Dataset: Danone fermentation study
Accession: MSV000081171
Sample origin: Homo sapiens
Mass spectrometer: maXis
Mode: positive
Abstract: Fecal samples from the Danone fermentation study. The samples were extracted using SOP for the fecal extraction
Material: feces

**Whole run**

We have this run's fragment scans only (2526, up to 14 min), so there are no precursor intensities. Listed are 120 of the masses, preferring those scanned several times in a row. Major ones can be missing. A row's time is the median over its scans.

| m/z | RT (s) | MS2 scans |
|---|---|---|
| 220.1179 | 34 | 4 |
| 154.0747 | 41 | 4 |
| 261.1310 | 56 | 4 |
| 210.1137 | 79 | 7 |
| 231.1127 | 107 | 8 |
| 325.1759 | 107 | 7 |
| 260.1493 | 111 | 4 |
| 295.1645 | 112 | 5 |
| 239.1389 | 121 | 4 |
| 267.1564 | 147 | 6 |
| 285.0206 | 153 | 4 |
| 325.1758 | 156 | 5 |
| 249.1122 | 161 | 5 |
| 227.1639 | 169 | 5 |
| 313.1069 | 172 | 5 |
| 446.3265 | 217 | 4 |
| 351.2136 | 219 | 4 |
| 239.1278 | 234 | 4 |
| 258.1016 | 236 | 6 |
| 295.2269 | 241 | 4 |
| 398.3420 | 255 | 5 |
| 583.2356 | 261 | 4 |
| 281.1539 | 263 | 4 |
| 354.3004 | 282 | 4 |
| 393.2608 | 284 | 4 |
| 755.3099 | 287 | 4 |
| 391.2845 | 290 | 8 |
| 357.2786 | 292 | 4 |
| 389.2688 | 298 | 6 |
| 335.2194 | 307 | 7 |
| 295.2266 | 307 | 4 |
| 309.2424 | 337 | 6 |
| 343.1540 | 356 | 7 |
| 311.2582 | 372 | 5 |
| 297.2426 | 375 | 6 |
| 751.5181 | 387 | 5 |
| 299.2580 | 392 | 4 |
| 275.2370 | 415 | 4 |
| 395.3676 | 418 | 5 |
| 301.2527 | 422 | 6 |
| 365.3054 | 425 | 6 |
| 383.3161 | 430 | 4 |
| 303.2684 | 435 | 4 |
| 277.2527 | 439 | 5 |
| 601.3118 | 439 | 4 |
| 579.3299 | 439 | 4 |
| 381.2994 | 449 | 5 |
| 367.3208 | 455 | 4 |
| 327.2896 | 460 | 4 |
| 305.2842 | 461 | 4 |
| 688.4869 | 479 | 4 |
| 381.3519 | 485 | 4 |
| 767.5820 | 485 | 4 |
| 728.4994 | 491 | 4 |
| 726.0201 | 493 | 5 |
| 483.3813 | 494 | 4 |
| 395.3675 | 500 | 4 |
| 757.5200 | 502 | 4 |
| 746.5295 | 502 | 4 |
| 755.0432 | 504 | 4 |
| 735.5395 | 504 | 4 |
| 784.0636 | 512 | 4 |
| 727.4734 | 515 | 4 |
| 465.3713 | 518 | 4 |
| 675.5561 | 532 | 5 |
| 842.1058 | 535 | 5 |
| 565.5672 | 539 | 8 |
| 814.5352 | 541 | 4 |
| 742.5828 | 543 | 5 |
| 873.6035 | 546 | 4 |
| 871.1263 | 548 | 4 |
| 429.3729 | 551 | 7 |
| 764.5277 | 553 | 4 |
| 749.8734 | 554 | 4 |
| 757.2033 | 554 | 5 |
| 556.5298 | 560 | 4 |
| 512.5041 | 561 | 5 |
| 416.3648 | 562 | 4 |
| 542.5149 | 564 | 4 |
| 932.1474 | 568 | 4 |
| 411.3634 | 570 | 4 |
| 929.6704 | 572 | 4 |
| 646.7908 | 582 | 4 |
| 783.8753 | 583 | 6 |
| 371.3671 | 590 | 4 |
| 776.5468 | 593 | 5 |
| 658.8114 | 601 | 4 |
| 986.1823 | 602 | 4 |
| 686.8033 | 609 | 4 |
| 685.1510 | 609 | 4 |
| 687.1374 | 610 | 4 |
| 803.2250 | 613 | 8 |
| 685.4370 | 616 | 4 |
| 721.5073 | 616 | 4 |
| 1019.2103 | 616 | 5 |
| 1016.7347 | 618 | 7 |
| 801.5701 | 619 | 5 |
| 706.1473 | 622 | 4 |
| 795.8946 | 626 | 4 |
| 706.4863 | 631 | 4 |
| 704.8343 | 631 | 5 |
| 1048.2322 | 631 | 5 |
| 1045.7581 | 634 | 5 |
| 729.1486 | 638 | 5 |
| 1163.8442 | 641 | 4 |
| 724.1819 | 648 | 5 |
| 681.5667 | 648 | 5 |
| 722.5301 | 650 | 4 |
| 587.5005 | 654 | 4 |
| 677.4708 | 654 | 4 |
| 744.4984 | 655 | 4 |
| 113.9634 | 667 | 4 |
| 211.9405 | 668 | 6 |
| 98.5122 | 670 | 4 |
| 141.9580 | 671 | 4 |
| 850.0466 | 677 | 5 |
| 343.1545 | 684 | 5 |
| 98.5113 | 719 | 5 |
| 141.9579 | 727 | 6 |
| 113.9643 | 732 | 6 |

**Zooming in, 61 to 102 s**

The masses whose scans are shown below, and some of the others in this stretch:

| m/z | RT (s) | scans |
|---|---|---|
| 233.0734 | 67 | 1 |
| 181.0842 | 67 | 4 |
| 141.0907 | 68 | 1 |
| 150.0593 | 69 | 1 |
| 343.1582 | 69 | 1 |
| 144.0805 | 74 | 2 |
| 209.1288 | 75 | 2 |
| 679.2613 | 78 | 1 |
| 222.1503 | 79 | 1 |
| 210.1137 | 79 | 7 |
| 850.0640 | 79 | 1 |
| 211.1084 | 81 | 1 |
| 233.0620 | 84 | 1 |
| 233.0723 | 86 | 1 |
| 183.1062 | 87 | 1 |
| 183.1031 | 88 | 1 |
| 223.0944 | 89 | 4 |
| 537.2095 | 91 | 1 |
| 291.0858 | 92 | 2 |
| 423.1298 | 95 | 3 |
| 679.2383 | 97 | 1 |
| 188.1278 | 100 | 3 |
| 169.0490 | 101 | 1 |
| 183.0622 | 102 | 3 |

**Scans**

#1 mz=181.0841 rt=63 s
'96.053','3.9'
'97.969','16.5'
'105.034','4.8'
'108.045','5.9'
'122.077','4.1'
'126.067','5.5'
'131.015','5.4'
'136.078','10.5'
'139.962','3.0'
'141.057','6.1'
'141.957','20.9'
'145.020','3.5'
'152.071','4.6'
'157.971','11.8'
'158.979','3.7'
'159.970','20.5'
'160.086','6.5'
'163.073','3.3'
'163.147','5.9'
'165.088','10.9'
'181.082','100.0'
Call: Likely inorganic or metal-containing ion. A better scan would help confirm this.

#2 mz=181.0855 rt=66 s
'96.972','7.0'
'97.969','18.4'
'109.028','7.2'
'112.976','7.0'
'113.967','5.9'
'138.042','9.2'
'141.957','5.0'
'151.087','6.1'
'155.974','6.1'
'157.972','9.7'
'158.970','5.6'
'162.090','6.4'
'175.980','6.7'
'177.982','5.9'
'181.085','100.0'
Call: Best ion formula, uncertain: C10H13O3+. A better scan would help confirm this.

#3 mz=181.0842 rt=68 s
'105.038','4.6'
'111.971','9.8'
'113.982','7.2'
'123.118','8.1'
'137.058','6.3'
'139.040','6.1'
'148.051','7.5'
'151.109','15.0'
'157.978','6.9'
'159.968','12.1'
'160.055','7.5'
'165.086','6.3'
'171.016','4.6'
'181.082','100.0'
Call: Likely inorganic or metal-containing ion. A better scan would help confirm this.

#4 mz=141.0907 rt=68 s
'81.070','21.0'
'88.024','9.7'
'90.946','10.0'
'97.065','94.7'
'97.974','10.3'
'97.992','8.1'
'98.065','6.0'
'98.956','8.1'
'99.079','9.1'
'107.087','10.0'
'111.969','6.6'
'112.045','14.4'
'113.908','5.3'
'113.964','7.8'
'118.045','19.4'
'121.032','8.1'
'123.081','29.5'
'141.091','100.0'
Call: The ion is C8H13O2+.

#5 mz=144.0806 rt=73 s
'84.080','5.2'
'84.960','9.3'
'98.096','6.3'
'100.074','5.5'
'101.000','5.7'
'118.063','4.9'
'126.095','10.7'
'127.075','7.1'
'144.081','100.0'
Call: Best ion formula, uncertain: C10H10N+. Another ion of the same compound would help confirm this.

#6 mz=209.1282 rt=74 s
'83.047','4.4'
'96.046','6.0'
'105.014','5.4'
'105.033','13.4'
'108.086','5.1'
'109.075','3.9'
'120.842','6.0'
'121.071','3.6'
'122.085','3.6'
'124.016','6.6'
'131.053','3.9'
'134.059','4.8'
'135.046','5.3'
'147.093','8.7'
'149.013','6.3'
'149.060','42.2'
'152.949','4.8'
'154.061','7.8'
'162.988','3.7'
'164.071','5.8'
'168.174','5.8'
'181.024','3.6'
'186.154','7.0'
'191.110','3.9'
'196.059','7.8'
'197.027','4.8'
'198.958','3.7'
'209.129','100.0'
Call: Best ion formula, uncertain: C11H17N2O2+.

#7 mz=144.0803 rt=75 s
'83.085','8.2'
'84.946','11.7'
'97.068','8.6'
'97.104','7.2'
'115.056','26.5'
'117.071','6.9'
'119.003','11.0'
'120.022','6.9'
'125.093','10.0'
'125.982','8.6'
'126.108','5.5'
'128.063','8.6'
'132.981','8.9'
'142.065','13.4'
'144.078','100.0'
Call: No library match. No confident formula. Low-mass fragments fit 142.065 C10H8N+.

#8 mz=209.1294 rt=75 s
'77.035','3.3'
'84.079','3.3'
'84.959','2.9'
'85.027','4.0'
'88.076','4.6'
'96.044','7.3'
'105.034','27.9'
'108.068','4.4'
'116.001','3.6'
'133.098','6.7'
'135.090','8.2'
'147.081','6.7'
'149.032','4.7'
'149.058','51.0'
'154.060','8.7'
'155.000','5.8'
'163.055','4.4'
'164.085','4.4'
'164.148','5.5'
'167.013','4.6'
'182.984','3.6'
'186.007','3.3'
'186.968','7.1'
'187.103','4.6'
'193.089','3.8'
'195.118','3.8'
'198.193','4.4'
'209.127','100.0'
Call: Best ion formula, uncertain: C11H17N2O2+. A better scan would help confirm this.

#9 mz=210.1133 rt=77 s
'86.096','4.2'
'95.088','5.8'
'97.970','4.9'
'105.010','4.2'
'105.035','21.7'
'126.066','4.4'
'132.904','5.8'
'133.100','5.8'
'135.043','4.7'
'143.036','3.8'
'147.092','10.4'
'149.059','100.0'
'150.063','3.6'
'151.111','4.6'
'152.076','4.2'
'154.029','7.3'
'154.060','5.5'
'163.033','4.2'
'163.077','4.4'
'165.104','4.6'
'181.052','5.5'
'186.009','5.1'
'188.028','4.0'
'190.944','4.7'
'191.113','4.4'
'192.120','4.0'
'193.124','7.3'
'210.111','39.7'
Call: The ion is C11H16NO3+. Likely class: Benzene and substituted derivatives. A better scan would help confirm this.

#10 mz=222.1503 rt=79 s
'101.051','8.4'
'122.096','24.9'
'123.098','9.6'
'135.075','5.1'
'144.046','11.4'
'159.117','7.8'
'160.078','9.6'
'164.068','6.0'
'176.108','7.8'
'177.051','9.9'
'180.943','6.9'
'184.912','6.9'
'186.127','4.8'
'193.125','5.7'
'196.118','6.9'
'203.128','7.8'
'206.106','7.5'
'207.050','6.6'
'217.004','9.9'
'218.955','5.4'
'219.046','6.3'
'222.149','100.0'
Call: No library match. No confident formula. Precursor loses C2H6O to 176.108. Low-mass fragments fit 159.117 C12H15+, 122.096 C8H12N+.

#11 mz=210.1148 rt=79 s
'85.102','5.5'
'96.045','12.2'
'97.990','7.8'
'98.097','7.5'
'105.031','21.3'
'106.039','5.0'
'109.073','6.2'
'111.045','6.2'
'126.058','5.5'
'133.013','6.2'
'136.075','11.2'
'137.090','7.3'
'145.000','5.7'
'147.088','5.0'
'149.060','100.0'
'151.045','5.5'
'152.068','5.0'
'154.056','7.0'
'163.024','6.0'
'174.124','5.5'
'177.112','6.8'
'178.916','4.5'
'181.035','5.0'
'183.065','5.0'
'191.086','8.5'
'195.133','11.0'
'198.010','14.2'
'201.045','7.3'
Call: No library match. No confident formula. Low-mass fragments fit 98.097 C6H12N+, 96.045 C5H6NO+, 85.102 C6H13+.

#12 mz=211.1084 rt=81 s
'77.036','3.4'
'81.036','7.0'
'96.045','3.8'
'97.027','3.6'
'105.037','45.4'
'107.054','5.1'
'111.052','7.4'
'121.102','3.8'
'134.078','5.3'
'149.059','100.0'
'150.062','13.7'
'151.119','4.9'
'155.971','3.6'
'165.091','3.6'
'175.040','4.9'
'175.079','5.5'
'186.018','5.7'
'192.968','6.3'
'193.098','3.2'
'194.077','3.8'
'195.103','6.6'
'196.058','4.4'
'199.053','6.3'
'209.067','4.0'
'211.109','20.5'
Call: Best ion formula, uncertain: C10H15N2O3+. A better scan would help confirm this.

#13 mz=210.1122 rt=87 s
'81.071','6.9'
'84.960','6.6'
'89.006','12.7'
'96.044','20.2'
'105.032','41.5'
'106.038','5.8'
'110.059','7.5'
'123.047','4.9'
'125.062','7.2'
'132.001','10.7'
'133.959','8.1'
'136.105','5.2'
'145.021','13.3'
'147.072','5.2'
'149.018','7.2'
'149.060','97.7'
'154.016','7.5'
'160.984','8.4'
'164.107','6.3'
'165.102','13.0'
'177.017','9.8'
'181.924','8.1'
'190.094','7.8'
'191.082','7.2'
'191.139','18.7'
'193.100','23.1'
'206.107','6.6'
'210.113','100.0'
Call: Ion C11H16NO3+, likely [M+H]+ of C11H15NO3; structure open.

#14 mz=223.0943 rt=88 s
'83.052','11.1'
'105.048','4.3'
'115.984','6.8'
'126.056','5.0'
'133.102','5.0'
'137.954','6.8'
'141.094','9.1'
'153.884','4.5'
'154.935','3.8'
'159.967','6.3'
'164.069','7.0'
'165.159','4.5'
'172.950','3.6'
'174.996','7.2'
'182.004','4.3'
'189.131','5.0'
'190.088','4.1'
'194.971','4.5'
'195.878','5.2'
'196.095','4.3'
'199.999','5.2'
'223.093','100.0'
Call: Best ion formula, uncertain: C10H16NaO4+. A better scan would help confirm this.

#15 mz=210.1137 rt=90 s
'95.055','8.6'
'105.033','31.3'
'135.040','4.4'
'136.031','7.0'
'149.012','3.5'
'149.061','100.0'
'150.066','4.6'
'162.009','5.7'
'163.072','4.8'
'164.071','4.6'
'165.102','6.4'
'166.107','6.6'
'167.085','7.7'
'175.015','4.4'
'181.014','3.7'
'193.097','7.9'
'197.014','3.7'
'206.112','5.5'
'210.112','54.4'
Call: The ion is C11H16NO3+. A better scan would help confirm this.

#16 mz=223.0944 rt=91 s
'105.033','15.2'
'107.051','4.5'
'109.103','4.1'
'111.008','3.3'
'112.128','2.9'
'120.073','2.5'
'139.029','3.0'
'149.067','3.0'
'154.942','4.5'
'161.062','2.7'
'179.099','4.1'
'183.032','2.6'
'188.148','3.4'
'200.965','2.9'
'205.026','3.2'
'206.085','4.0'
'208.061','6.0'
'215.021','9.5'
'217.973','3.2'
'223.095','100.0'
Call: Best ion formula, uncertain: C10H16NaO4+. A better scan would help confirm this.

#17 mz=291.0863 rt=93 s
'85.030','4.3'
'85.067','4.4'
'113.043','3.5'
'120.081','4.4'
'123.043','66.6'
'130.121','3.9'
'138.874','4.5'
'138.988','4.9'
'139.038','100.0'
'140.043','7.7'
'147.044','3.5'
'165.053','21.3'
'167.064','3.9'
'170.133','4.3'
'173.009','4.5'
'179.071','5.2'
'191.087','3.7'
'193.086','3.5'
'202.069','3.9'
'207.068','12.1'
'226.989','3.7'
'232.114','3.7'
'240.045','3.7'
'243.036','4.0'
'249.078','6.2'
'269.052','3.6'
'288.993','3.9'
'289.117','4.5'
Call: Tentatively epicatechin, Oc1cc(O)c2c(c1)OC(c1ccc(O)c(O)c1)C(O)C2 or a related isomer (C15H14O6, [M+H]+). A better scan would help confirm this.
Possible structures for C15H14O6 [M+H]+ (probability): epicatechin, Oc1cc(O)c2c(c1)OC(c1ccc(O)c(O)c1)C(O)C2 (0.23) | 2-(2,3-dihydroxyphenyl)-3,4-dihydro-2H-chromene-3,5,7-triol, Oc1cc(O)c2c(c1)OC(c1cccc(O)c1O)C(O)C2 (0.10) | O=C1C=CC(C2Oc3cc(O)cc(O)c3CC2O)CC1=O (0.04) | other (0.63)

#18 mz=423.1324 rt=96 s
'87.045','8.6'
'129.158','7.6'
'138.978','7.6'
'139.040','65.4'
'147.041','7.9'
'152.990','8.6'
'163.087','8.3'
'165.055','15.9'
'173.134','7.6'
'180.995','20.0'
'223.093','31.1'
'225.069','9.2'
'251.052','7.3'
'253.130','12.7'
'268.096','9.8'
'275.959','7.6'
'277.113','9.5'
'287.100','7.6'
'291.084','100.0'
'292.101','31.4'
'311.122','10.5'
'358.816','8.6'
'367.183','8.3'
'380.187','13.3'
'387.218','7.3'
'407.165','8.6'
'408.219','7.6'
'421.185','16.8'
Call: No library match. No confident formula. Low-mass fragments fit 87.045 C4H7O2+.

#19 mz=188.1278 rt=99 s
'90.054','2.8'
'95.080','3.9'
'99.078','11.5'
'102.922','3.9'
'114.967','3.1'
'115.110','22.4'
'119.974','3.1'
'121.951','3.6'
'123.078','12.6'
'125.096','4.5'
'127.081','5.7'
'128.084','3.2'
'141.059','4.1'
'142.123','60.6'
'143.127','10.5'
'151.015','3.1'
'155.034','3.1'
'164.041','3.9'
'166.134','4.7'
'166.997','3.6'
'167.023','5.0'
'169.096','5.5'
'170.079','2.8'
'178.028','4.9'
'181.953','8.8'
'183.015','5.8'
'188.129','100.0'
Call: Ion C9H18NO3+, likely [M+H]+ of C9H17NO3; structure open.

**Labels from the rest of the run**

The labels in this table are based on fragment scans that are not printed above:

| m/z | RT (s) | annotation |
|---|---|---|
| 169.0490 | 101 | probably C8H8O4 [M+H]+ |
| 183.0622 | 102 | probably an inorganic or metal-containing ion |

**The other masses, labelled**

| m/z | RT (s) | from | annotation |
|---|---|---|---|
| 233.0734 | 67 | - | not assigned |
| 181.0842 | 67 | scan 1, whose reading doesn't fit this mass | not assigned |
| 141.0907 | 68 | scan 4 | C8H13O2+ |
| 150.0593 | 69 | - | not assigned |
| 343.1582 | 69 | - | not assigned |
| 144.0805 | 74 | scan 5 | tentatively C10H10N+ |
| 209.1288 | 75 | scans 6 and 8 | tentatively C11H17N2O2+ |
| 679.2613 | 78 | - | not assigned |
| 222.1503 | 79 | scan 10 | not assigned |
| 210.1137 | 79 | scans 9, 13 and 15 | probably C11H15NO3 [M+H]+ |
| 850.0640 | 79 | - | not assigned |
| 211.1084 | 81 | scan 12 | tentatively C10H15N2O3+ |
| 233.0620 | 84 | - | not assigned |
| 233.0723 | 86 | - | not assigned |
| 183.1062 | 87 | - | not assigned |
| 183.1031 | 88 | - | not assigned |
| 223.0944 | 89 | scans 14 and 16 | tentatively C10H16NaO4+ |
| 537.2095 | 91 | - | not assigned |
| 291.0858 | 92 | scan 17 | tentatively epicatechin or an isomer, C15H14O6 [M+H]+ |
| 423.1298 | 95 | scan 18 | not assigned |
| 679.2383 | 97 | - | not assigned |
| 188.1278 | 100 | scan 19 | probably C9H17NO3 [M+H]+ |